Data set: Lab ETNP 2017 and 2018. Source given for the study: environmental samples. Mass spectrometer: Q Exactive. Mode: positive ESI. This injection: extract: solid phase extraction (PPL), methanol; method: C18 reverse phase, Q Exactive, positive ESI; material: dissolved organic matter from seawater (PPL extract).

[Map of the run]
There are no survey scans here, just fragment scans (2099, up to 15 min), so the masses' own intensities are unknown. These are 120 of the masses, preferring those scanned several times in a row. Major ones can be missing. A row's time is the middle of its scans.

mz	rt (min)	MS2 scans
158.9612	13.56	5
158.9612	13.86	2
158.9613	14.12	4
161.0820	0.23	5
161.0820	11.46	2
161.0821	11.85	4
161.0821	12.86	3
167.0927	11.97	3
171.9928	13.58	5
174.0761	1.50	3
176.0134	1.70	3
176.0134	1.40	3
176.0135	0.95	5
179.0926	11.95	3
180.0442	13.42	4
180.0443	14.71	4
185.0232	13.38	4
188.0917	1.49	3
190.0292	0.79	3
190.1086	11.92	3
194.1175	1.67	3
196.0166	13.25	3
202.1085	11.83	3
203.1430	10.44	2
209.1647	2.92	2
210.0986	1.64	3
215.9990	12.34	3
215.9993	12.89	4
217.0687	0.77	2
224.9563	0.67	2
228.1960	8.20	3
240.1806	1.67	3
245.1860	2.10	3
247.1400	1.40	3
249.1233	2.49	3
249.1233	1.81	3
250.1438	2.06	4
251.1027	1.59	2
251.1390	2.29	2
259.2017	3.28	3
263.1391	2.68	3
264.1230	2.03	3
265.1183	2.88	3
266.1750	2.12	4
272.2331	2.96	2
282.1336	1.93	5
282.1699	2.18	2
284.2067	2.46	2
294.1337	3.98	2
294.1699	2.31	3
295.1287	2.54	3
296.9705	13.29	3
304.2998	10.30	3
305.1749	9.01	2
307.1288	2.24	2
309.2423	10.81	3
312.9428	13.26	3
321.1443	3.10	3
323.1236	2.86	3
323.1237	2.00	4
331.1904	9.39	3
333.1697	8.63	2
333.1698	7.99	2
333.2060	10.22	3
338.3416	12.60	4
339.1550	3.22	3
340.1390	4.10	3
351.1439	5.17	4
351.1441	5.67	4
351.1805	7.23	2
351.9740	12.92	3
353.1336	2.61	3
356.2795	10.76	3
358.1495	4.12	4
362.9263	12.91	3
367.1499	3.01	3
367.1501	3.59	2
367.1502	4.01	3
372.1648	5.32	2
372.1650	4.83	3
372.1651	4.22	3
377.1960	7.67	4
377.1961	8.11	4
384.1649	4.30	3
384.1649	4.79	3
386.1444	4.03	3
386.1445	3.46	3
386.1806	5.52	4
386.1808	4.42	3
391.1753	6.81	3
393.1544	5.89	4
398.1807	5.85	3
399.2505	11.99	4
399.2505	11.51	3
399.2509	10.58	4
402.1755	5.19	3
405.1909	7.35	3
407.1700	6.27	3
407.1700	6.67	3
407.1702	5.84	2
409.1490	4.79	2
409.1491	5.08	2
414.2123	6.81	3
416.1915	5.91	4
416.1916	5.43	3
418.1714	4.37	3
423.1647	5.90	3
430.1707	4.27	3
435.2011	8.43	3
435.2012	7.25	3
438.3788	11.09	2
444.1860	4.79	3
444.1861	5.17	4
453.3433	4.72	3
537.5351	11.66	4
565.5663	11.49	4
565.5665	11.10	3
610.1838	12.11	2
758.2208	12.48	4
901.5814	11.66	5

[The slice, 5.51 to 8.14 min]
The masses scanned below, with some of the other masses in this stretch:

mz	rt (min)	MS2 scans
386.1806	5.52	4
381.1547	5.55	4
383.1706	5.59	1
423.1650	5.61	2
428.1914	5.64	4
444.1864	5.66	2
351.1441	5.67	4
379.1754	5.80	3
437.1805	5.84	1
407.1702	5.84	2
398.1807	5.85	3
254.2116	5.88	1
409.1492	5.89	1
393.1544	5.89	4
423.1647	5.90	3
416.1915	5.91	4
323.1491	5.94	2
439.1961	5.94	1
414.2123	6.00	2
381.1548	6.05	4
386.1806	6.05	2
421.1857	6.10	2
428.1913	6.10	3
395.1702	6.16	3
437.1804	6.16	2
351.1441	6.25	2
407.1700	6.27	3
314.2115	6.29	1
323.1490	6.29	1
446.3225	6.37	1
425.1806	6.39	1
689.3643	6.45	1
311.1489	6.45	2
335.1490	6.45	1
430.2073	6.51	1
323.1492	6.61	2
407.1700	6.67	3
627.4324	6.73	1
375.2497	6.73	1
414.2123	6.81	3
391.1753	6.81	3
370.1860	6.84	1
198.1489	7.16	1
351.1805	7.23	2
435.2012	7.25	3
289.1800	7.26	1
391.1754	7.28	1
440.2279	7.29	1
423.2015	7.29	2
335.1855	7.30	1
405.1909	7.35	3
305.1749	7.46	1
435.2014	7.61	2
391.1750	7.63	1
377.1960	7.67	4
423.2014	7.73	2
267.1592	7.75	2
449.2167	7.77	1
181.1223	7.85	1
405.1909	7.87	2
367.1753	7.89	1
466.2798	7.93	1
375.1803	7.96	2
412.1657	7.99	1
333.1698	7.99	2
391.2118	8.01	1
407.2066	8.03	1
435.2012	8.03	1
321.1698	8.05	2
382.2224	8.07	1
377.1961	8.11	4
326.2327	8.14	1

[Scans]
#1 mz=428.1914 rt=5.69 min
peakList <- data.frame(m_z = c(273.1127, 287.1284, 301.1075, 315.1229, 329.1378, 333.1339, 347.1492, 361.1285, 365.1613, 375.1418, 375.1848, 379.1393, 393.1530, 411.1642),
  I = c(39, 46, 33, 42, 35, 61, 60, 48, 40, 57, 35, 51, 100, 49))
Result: Ion C20H30NO9+, likely [M+NH4]+ of C20H26O9; structure open. Confidence 0.94.
Peak formulas, by exact mass: 411.1642 C20H27O9+ loss of NH3; 379.1393 C19H23O8+; 361.1285 C19H21O7+; 347.1492 C19H23O6+; 333.1339 C18H21O6+; 329.1378 C19H21O5+; 315.1229 C18H19O5+; 301.1075 C17H17O5+; 287.1284 C17H19O4+

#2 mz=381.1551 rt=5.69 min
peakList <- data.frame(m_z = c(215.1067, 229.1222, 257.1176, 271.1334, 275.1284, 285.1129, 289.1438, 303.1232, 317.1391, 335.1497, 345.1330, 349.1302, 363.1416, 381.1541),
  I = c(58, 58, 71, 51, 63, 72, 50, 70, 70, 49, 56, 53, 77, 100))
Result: Ion C19H25O8+, likely [M+H]+ of C19H24O8; structure open. Confidence 0.93.
Peak formulas, by exact mass: 381.1541 C19H25O8+ precursor; 345.1330 C19H21O6+ loss of 2 H2O; 335.1497 C18H23O6+ loss of CH2O2; 317.1391 C18H21O5+ loss of CH2O2 + H2O; 303.1232 C17H19O5+ loss of C2H6O3; 289.1438 C17H21O4+ loss of C2H4O4; 285.1129 C17H17O4+; 275.1284 C16H19O4+ loss of C3H6O4; 271.1334 C17H19O3+ loss of C2H6O5; 257.1176 C16H17O3+ loss of C3H8O5; 229.1222 C15H17O2+ loss of C4H8O6; 215.1067 C14H15O2+ loss of C5H10O6

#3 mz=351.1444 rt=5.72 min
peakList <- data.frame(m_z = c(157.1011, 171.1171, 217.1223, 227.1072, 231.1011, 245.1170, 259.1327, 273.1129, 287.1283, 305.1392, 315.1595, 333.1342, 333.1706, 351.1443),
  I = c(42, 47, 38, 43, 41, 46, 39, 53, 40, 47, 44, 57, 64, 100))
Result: Ion C18H23O7+, likely [M+H]+ of C18H22O7; structure open. Confidence 0.89.
Peak formulas, by exact mass: 351.1443 C18H23O7+ precursor; 333.1342 C18H21O6+ loss of H2O; 305.1392 C17H21O5+ loss of CH2O2; 287.1283 C17H19O4+ loss of CH2O2 + H2O; 273.1129 C16H17O4+ loss of C2H6O3; 259.1327 C16H19O3+ loss of C2H4O4; 245.1170 C15H17O3+ loss of C3H6O4; 231.1011 C14H15O3+ loss of C4H8O4; 227.1072 C15H15O2+ loss of C3H8O5; 217.1223 C14H17O2+ loss of C4H6O5; 171.1171 C13H15+ loss of C5H8O7; 157.1011 C12H13+ loss of C6H10O7

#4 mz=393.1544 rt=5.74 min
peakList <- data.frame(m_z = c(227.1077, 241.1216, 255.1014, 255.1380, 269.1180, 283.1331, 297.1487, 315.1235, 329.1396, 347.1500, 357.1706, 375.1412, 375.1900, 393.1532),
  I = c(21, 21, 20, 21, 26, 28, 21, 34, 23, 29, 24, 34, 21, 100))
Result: Ion C20H25O8+, likely [M+H]+ of C20H24O8; structure open. Confidence 0.83.
Ranked candidates for C20H24O8 [M+H]+: 7% COC(=O)C(C)C1OC(=O)C=C2C1C(O)C1OC(=O)C3(C)CC4OC4C2(C)C13 (in silico); 4% CC1C(=O)OC2CC34C5CC(C(C)(C)C)C36C(OC(=O)C6O)OC4(C(=O)O5)C21; 89% none of these
Peak formulas, by exact mass: 393.1532 C20H25O8+ precursor; 347.1500 C19H23O6+ loss of CH2O2; 315.1235 C18H19O5+ loss of C2H6O3; 297.1487 C19H21O3+ loss of CH4O5; 283.1331 C18H19O3+ loss of C2H6O5; 269.1180 C17H17O3+ loss of C3H8O5; 255.1380 C17H19O2+ loss of C3H6O6; 255.1014 C16H15O3+ loss of C4H10O5; 241.1216 C16H17O2+ loss of C4H8O6; 227.1077 C15H15O2+ loss of C5H10O6

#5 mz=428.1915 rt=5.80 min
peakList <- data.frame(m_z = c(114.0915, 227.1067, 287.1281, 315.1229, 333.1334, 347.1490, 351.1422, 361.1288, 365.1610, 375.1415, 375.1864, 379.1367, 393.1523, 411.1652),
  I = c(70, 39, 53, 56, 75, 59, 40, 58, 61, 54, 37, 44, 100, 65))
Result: Ion formula C20H30NO9+; adduct and structure open. Confidence 1.00.
Peak formulas, by exact mass: 411.1652 C20H27O9+ loss of NH3; 361.1288 C19H21O7+; 347.1490 C19H23O6+; 333.1334 C18H21O6+; 315.1229 C18H19O5+; 287.1281 C17H19O4+; 227.1067 C15H15O2+

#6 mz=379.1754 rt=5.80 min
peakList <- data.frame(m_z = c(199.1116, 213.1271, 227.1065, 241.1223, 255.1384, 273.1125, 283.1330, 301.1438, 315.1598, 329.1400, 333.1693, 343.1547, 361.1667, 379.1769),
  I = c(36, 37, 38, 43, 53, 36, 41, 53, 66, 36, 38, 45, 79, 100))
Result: Ion C20H27O7+, likely [M+H]+ of C20H26O7; structure open. Confidence 0.88.
Peak formulas, by exact mass: 379.1769 C20H27O7+ precursor; 343.1547 C20H23O5+ loss of 2 H2O; 333.1693 C19H25O5+ loss of CH2O2; 315.1598 C19H23O4+ loss of CH2O2 + H2O; 301.1438 C18H21O4+ loss of C2H6O3; 283.1330 C18H19O3+; 273.1125 C16H17O4+ loss of C4H10O3; 255.1384 C17H19O2+ loss of C3H8O5; 241.1223 C16H17O2+ loss of C4H10O5; 227.1065 C15H15O2+ loss of C5H12O5; 213.1271 C15H17O+ loss of C5H10O6; 199.1116 C14H15O+ loss of C6H12O6

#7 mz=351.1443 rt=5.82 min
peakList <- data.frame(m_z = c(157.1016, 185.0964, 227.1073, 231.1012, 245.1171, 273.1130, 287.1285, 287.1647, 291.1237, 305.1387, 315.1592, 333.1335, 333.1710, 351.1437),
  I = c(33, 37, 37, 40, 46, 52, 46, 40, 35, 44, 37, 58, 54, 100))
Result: Ion C18H23O7+, likely [M+H]+ of C18H22O7; structure open. Confidence 0.89.
Peak formulas, by exact mass: 351.1437 C18H23O7+ precursor; 333.1335 C18H21O6+ loss of H2O; 305.1387 C17H21O5+ loss of CH2O2; 291.1237 C16H19O5+ loss of C2H4O2; 287.1285 C17H19O4+ loss of CH2O2 + H2O; 273.1130 C16H17O4+ loss of C2H6O3; 245.1171 C15H17O3+ loss of C3H6O4; 231.1012 C14H15O3+ loss of C4H8O4; 227.1073 C15H15O2+ loss of C3H8O5; 185.0964 C13H13O+ loss of C5H10O6; 157.1016 C12H13+ loss of C6H10O7

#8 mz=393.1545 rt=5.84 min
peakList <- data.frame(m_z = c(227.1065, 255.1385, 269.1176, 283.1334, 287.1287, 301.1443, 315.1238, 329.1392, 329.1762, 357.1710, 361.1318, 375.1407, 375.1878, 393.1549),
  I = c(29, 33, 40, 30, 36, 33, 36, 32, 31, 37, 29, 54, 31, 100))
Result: Ion C20H25O8+, likely [M+H]+ of C20H24O8; structure open. Confidence 0.89.
Peak formulas, by exact mass: 393.1549 C20H25O8+ precursor; 329.1392 C19H21O5+ loss of CH2O2 + H2O; 315.1238 C18H19O5+ loss of C2H6O3; 301.1443 C18H21O4+ loss of C2H4O4; 287.1287 C17H19O4+ loss of C3H6O4; 283.1334 C18H19O3+ loss of C2H6O5; 269.1176 C17H17O3+ loss of C3H8O5; 255.1385 C17H19O2+ loss of C3H6O6; 227.1065 C15H15O2+ loss of C5H10O6

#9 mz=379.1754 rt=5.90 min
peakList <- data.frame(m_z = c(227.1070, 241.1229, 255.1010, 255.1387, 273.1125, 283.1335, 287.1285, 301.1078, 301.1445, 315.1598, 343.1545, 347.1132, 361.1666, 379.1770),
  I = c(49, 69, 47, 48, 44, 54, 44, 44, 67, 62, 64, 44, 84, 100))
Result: Ion C20H27O7+, likely [M+H]+ of C20H26O7; structure open. Confidence 0.96.
Peak formulas, by exact mass: 379.1770 C20H27O7+ precursor; 343.1545 C20H23O5+ loss of 2 H2O; 315.1598 C19H23O4+ loss of CH2O2 + H2O; 301.1445 C18H21O4+ loss of C2H6O3; 301.1078 C17H17O5+; 287.1285 C17H19O4+ loss of C3H8O3; 283.1335 C18H19O3+; 273.1125 C16H17O4+ loss of C4H10O3; 255.1387 C17H19O2+ loss of C3H8O5; 241.1229 C16H17O2+ loss of C4H10O5; 227.1070 C15H15O2+ loss of C5H12O5

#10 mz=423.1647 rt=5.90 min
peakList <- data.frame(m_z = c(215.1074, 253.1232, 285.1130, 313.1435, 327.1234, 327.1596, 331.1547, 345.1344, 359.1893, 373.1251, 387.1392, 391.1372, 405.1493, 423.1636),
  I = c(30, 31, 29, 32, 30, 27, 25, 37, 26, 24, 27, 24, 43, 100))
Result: Ion C21H27O9+, likely [M+H]+ of C21H26O9; structure open. Confidence 0.84. Class: Prenol lipids.
Peak formulas, by exact mass: 423.1636 C21H27O9+ precursor; 345.1344 C19H21O6+ loss of C2H6O3; 331.1547 C19H23O5+ loss of C2H4O4; 327.1596 C20H23O4+ loss of CH4O5; 327.1234 C19H19O5+; 313.1435 C19H21O4+ loss of C2H6O5; 285.1130 C17H17O4+ loss of C4H10O5; 253.1232 C17H17O2+ loss of C4H10O7; 215.1074 C14H15O2+

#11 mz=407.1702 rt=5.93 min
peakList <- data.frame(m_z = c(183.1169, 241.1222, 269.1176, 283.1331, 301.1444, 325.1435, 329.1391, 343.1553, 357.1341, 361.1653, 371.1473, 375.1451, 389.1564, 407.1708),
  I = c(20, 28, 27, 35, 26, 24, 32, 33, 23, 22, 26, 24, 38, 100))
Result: Ion C21H27O8+, likely [M+H]+ of C21H26O8; structure open. Confidence 0.90.
Peak formulas, by exact mass: 407.1708 C21H27O8+ precursor; 375.1451 C20H23O7+ loss of CH4O; 361.1653 C20H25O6+ loss of CH2O2; 357.1341 C20H21O6+; 329.1391 C19H21O5+ loss of C2H6O3; 325.1435 C20H21O4+; 301.1444 C18H21O4+ loss of C3H6O4; 283.1331 C18H19O3+ loss of C3H8O5; 269.1176 C17H17O3+ loss of C4H10O5; 241.1222 C16H17O2+ loss of C5H10O6; 183.1169 C14H15+

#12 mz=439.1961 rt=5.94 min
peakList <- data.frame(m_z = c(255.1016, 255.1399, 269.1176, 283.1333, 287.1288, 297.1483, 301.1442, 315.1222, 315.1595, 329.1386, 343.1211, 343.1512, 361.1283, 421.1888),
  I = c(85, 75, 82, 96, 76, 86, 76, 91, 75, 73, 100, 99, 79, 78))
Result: Ion formula C22H31O9+; adduct and structure open. This ion alone may not settle the call. Confidence 0.93.
Peak formulas, by exact mass: 361.1283 C19H21O7+; 329.1386 C19H21O5+; 315.1595 C19H23O4+ loss of C3H8O5; 301.1442 C18H21O4+ loss of C4H10O5; 297.1483 C19H21O3+; 287.1288 C17H19O4+ loss of C5H12O5

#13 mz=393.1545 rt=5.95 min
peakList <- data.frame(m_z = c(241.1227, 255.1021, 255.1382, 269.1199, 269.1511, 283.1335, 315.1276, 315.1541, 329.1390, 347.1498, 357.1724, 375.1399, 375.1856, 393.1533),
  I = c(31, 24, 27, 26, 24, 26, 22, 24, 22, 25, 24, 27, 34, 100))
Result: Ion C20H25O8+, likely [M+H]+ of C20H24O8; structure open. A better scan would help confirm this. Confidence 0.82.
Peak formulas, by exact mass: 393.1533 C20H25O8+ precursor; 347.1498 C19H23O6+ loss of CH2O2; 329.1390 C19H21O5+ loss of CH2O2 + H2O; 283.1335 C18H19O3+ loss of C2H6O5; 255.1382 C17H19O2+ loss of C3H6O6; 255.1021 C16H15O3+ loss of C4H10O5; 241.1227 C16H17O2+ loss of C4H8O6

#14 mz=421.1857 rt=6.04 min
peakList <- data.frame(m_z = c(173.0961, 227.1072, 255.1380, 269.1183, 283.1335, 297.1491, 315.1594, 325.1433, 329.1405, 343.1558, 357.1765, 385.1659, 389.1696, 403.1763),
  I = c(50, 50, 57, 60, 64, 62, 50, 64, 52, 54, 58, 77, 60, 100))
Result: Ion C22H29O8+, likely [M+H]+ of C22H28O8; structure open. Confidence 0.84.
Peak formulas, by exact mass: 403.1763 C22H27O7+ loss of H2O; 385.1659 C22H25O6+ loss of 2 H2O; 325.1433 C20H21O4+; 315.1594 C19H23O4+ loss of C3H6O4; 297.1491 C19H21O3+ loss of C3H8O5; 283.1335 C18H19O3+ loss of C4H10O5; 255.1380 C17H19O2+ loss of C5H10O6; 227.1072 C15H15O2+ loss of C7H14O6; 173.0961 C12H13O+

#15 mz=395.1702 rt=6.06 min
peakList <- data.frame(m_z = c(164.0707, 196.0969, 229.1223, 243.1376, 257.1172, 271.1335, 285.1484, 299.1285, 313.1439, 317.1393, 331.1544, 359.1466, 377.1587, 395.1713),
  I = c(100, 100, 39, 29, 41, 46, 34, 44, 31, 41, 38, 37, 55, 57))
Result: Ion C20H27O8+, likely [M+H]+ of C20H26O8; structure open. Confidence 0.97.
Peak formulas, by exact mass: 395.1713 C20H27O8+ precursor; 377.1587 C20H25O7+ loss of H2O; 331.1544 C19H23O5+ loss of CH2O2 + H2O; 317.1393 C18H21O5+ loss of C2H6O3; 313.1439 C19H21O4+; 299.1285 C18H19O4+; 285.1484 C18H21O3+ loss of C2H6O5; 271.1335 C17H19O3+ loss of C3H8O5; 257.1172 C16H17O3+ loss of C4H10O5; 243.1376 C16H19O2+ loss of C4H8O6; 229.1223 C15H17O2+ loss of C5H10O6

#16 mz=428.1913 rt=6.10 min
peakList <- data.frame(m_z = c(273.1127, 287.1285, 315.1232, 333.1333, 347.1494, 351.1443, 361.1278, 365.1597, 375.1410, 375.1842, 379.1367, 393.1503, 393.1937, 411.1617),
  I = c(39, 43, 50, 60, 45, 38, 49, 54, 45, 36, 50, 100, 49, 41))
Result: Ion C20H30NO9+, likely [M+NH4]+ of C20H26O9; structure open. Confidence 0.97.
Peak formulas, by exact mass: 365.1597 C19H25O7+ loss of CH5NO2; 361.1278 C19H21O7+; 351.1443 C18H23O7+ loss of C2H7NO2; 347.1494 C19H23O6+; 333.1333 C18H21O6+; 315.1232 C18H19O5+; 287.1285 C17H19O4+

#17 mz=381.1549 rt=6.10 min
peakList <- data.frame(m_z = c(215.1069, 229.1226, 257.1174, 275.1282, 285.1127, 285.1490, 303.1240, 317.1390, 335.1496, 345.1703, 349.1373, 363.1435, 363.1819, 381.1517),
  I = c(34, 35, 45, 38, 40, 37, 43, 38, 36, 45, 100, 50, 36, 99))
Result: Mass differences fit H2O to 363.1435, CH2O2 to 335.1496, CH2O2 + H2O to 317.1390. No formula scored well. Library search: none.

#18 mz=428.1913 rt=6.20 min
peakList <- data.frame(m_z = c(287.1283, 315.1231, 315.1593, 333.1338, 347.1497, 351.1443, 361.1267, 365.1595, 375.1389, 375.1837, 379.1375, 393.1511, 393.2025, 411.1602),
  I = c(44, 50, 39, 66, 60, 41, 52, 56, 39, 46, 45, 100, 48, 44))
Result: Ion C20H30NO9+, likely [M+NH4]+ of C20H26O9; structure open. Confidence 0.97.
Peak formulas, by exact mass: 379.1375 C19H23O8+; 365.1595 C19H25O7+ loss of CH5NO2; 351.1443 C18H23O7+ loss of C2H7NO2; 347.1497 C19H23O6+; 333.1338 C18H21O6+; 315.1593 C19H23O4+; 315.1231 C18H19O5+; 287.1283 C17H19O4+

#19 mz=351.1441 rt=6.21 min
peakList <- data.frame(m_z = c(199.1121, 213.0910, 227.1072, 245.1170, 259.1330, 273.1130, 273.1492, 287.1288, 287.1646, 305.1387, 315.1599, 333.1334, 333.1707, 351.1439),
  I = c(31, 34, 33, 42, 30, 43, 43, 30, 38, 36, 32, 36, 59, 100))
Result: Ion C18H23O7+, likely [M+H]+ of C18H22O7; structure open. Confidence 0.88.
Peak formulas, by exact mass: 351.1439 C18H23O7+ precursor; 333.1334 C18H21O6+ loss of H2O; 305.1387 C17H21O5+ loss of CH2O2; 287.1288 C17H19O4+ loss of CH2O2 + H2O; 273.1492 C17H21O3+ loss of CH2O4; 273.1130 C16H17O4+ loss of C2H6O3; 259.1330 C16H19O3+ loss of C2H4O4; 245.1170 C15H17O3+ loss of C3H6O4; 227.1072 C15H15O2+ loss of C3H8O5; 213.0910 C14H13O2+ loss of C4H10O5; 199.1121 C14H15O+ loss of C4H8O6

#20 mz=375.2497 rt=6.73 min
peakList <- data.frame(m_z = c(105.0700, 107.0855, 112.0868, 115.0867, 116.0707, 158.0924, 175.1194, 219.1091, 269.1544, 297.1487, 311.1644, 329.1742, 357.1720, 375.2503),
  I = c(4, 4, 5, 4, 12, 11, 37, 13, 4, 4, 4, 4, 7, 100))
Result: Ion formula probably C18H35N2O6+. A better scan would help confirm this. Confidence 0.89.
Peak formulas, by exact mass: 375.2503 C18H35N2O6+ precursor; 116.0707 C5H10NO2+; 115.0867 C5H11N2O+; 107.0855 C8H11+; 105.0700 C8H9+

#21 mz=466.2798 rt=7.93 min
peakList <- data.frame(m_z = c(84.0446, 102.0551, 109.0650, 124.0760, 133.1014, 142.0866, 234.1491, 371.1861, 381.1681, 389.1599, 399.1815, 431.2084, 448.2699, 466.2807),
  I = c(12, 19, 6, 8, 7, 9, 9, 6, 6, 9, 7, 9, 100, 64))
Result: Ion formula C25H40NO7+; adduct and structure open. Confidence 1.00.
Peak formulas, by exact mass: 466.2807 C25H40NO7+ precursor; 448.2699 C25H38NO6+ loss of H2O; 371.1861 C22H27O5+; 234.1491 C14H20NO2+; 142.0866 C7H12NO2+; 133.1014 C10H13+; 124.0760 C7H10NO+; 109.0650 C7H9O+; 102.0551 C4H8NO2+; 84.0446 C4H6NO+

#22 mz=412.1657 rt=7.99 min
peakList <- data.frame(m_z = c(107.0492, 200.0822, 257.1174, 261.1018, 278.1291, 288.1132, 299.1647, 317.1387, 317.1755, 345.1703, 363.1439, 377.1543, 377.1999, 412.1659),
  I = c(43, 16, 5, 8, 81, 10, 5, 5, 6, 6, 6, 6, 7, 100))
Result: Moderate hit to Coelenteramide, O=C(Cc1ccc(O)cc1)Nc1ncc(-c2ccc(O)cc2)nc1Cc1ccccc1; C25H21N3O3 as [M+H]+. The formula is firmer than the structure. (Benzene and substituted derivatives).
Peak formulas, by exact mass: 412.1659 C25H22N3O3+ precursor; 288.1132 C18H14N3O+ loss of C7H8O2; 278.1291 C17H16N3O+ loss of C8H6O2; 261.1018 C17H13N2O+ loss of C8H9NO2; 200.0822 C11H10N3O+; 107.0492 C7H7O+

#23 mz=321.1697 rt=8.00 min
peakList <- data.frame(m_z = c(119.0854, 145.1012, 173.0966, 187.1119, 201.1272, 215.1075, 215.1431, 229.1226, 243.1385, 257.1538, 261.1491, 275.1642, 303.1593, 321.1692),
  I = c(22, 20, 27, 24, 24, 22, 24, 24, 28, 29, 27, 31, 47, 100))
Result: Ion C18H25O5+, likely [M+H]+ of C18H24O5; structure open. Confidence 0.87.
Peak formulas, by exact mass: 321.1692 C18H25O5+ precursor; 303.1593 C18H23O4+ loss of H2O; 275.1642 C17H23O3+ loss of CH2O2; 261.1491 C16H21O3+ loss of C2H4O2; 257.1538 C17H21O2+ loss of CH2O2 + H2O; 243.1385 C16H19O2+ loss of C2H6O3; 229.1226 C15H17O2+ loss of C3H8O3; 215.1431 C15H19O+ loss of C3H6O4; 215.1075 C14H15O2+ loss of C4H10O3; 201.1272 C14H17O+ loss of C4H8O4; 187.1119 C13H15O+ loss of C5H10O4; 173.0966 C12H13O+ loss of C6H12O4; 145.1012 C11H13+ loss of C7H12O5; 119.0854 C9H11+

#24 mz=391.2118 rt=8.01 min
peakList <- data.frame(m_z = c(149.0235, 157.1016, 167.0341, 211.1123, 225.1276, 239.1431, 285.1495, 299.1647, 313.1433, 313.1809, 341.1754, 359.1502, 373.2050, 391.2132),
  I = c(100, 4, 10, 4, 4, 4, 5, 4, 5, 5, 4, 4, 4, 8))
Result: Ion formula C22H31O6+; adduct and structure open. Confidence 1.00.
Peak formulas, by exact mass: 391.2132 C22H31O6+ precursor; 341.1754 C21H25O4+; 313.1809 C20H25O3+ loss of C2H6O3; 313.1433 C19H21O4+; 299.1647 C19H23O3+ loss of C3H8O3; 285.1495 C18H21O3+ loss of C4H10O3; 239.1431 C17H19O+ loss of C5H12O5; 167.0341 C8H7O4+; 149.0235 C8H5O3+

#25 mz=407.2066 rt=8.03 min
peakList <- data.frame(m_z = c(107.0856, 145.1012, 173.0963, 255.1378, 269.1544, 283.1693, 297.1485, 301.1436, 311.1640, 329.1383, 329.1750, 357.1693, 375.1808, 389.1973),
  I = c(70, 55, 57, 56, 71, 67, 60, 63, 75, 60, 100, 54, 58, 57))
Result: Ion C22H31O7+, likely [M+H]+ of C22H30O7; structure open. Confidence 0.84. Class: Prenol lipids.
Peak formulas, by exact mass: 389.1973 C22H29O6+ loss of H2O; 375.1808 C21H27O6+ loss of CH4O; 357.1693 C21H25O5+; 329.1750 C20H25O4+ loss of C2H6O3; 329.1383 C19H21O5+; 311.1640 C20H23O3+; 301.1436 C18H21O4+ loss of C4H10O3; 297.1485 C19H21O3+; 283.1693 C19H23O2+ loss of C3H8O5; 269.1544 C18H21O2+ loss of C4H10O5; 255.1378 C17H19O2+ loss of C5H12O5; 173.0963 C12H13O+; 145.1012 C11H13+; 107.0856 C8H11+

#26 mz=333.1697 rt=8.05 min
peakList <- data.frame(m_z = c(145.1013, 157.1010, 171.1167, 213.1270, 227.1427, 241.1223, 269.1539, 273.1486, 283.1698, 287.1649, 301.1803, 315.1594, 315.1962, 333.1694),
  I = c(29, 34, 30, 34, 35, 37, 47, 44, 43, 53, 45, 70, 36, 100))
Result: Ion formula C19H25O5+; adduct and structure open. Confidence 1.00.
Peak formulas, by exact mass: 333.1694 C19H25O5+ precursor; 315.1594 C19H23O4+ loss of H2O; 287.1649 C18H23O3+ loss of CH2O2; 273.1486 C17H21O3+ loss of C2H4O2; 269.1539 C18H21O2+ loss of CH2O2 + H2O; 241.1223 C16H17O2+ loss of C3H8O3; 227.1427 C16H19O+ loss of C3H6O4; 213.1270 C15H17O+ loss of C4H8O4; 171.1167 C13H15+ loss of C6H10O5; 157.1010 C12H13+ loss of C7H12O5; 145.1013 C11H13+ loss of C8H12O5

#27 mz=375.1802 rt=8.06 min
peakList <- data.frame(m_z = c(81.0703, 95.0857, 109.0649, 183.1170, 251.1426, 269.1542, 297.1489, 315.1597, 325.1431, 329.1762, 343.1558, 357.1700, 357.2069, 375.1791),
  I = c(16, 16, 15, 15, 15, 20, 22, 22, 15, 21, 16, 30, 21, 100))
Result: Ion formula C21H27O6+; adduct and structure open. Confidence 1.00.
Peak formulas, by exact mass: 375.1791 C21H27O6+ precursor; 357.1700 C21H25O5+ loss of H2O; 325.1431 C20H21O4+; 315.1597 C19H23O4+ loss of C2H4O2; 297.1489 C19H21O3+ loss of C2H6O3; 269.1542 C18H21O2+ loss of C3H6O4; 251.1426 C18H19O+ loss of C3H8O5; 183.1170 C14H15+ loss of C7H12O6; 109.0649 C7H9O+; 95.0857 C7H11+; 81.0703 C6H9+

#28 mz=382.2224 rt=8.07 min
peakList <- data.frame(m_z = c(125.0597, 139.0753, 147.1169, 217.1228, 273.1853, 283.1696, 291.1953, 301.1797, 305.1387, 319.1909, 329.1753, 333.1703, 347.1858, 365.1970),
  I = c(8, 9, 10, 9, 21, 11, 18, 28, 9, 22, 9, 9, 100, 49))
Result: Ion C20H32NO6+, likely [M+NH4]+ of C20H28O6; structure open. Confidence 0.99.
Peak formulas, by exact mass: 365.1970 C20H29O6+ loss of NH3; 347.1858 C20H27O5+ loss of H2O + NH3; 333.1703 C19H25O5+; 329.1753 C20H25O4+ loss of 2 H2O + NH3; 319.1909 C19H27O4+ loss of CH5NO2; 305.1387 C17H21O5+; 301.1797 C19H25O3+; 291.1953 C18H27O3+ loss of C2H5NO3; 283.1696 C19H23O2+; 273.1853 C18H25O2+ loss of C2H7NO4; 217.1228 C14H17O2+ loss of C6H15NO4; 147.1169 C11H15+; 139.0753 C8H11O2+; 125.0597 C7H9O2+

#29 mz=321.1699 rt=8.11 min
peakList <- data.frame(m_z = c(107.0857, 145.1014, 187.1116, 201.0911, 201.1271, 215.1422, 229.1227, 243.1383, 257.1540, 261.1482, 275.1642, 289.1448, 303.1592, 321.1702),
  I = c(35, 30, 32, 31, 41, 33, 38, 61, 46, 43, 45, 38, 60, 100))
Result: Ion formula C18H25O5+; adduct and structure open. Confidence 0.99.
Peak formulas, by exact mass: 321.1702 C18H25O5+ precursor; 303.1592 C18H23O4+ loss of H2O; 275.1642 C17H23O3+ loss of CH2O2; 261.1482 C16H21O3+ loss of C2H4O2; 257.1540 C17H21O2+ loss of CH2O2 + H2O; 243.1383 C16H19O2+ loss of C2H6O3; 229.1227 C15H17O2+ loss of C3H8O3; 215.1422 C15H19O+ loss of C3H6O4; 201.1271 C14H17O+ loss of C4H8O4; 201.0911 C13H13O2+ loss of C5H12O3; 187.1116 C13H15O+ loss of C5H10O4; 145.1014 C11H13+ loss of C7H12O5; 107.0857 C8H11+

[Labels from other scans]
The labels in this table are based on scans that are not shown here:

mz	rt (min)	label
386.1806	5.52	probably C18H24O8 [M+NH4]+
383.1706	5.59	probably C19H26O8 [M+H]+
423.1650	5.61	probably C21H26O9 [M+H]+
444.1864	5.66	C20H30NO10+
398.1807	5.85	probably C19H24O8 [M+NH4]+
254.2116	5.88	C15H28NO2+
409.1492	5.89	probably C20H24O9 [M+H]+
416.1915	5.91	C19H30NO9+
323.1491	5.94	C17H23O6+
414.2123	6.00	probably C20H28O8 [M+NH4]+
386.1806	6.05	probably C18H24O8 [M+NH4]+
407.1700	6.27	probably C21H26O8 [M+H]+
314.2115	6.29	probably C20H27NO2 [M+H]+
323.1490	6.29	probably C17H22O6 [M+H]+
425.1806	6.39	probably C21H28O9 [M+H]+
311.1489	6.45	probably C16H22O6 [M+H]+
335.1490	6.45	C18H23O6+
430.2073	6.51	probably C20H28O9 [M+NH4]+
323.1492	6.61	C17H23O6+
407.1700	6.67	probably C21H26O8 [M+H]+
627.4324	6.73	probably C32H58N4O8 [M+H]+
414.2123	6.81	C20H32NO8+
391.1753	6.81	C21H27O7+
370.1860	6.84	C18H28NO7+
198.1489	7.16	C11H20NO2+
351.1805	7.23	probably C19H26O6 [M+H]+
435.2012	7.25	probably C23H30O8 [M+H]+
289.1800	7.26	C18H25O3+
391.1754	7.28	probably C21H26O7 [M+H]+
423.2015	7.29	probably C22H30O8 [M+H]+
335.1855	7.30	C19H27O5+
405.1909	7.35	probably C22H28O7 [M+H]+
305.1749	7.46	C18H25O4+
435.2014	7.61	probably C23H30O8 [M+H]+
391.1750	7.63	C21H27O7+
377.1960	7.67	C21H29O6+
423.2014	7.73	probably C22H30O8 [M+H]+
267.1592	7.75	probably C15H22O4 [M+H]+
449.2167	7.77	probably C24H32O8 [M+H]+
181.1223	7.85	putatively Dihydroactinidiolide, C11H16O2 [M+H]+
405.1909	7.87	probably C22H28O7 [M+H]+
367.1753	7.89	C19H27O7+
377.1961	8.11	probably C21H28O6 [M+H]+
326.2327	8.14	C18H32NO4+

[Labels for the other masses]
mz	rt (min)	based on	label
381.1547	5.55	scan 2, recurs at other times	probably C19H24O8 [M+H]+ (perhaps background, or a peak's tail)
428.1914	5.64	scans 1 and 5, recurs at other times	probably C20H26O9 [M+NH4]+ (perhaps background, or a peak's tail)
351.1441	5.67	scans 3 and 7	probably C18H22O7 [M+H]+
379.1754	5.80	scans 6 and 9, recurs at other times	probably C20H26O7 [M+H]+ (perhaps background, or a peak's tail)
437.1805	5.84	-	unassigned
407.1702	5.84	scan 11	probably C21H26O8 [M+H]+
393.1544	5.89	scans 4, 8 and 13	probably C20H24O8 [M+H]+
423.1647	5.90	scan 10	probably C21H26O9 [M+H]+
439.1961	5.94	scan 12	probably C22H31O9+
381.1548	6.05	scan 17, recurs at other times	unassigned (perhaps background, or a peak's tail)
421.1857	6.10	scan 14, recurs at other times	probably C22H28O8 [M+H]+ (perhaps background, or a peak's tail)
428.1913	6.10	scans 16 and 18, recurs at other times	probably C20H26O9 [M+NH4]+ (perhaps background, or a peak's tail)
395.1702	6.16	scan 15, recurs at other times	probably C20H26O8 [M+H]+ (perhaps background, or a peak's tail)
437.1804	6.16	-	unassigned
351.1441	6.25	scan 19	probably C18H22O7 [M+H]+
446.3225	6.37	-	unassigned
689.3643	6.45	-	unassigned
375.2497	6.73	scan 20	tentatively C18H35N2O6+
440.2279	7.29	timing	probably [M+NH4]+ of the molecule that gives 423.2015 (C22H30O8)
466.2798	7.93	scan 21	C25H40NO7+
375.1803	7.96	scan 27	C21H27O6+
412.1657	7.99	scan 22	tentatively Coelenteramide or an isomer, C25H21N3O3 [M+H]+
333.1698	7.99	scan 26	C19H25O5+
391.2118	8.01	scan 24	C22H31O6+
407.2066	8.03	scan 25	probably C22H30O7 [M+H]+
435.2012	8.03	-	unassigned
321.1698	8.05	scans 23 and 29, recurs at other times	probably C18H24O5 [M+H]+ (perhaps background, or a peak's tail)
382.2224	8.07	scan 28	probably C20H28O6 [M+NH4]+

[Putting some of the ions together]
- At 7.29 min, 2 masses probably come from one molecule, C22H30O8: 423.2015 [M+H]+ and 440.2279 [M+NH4]+.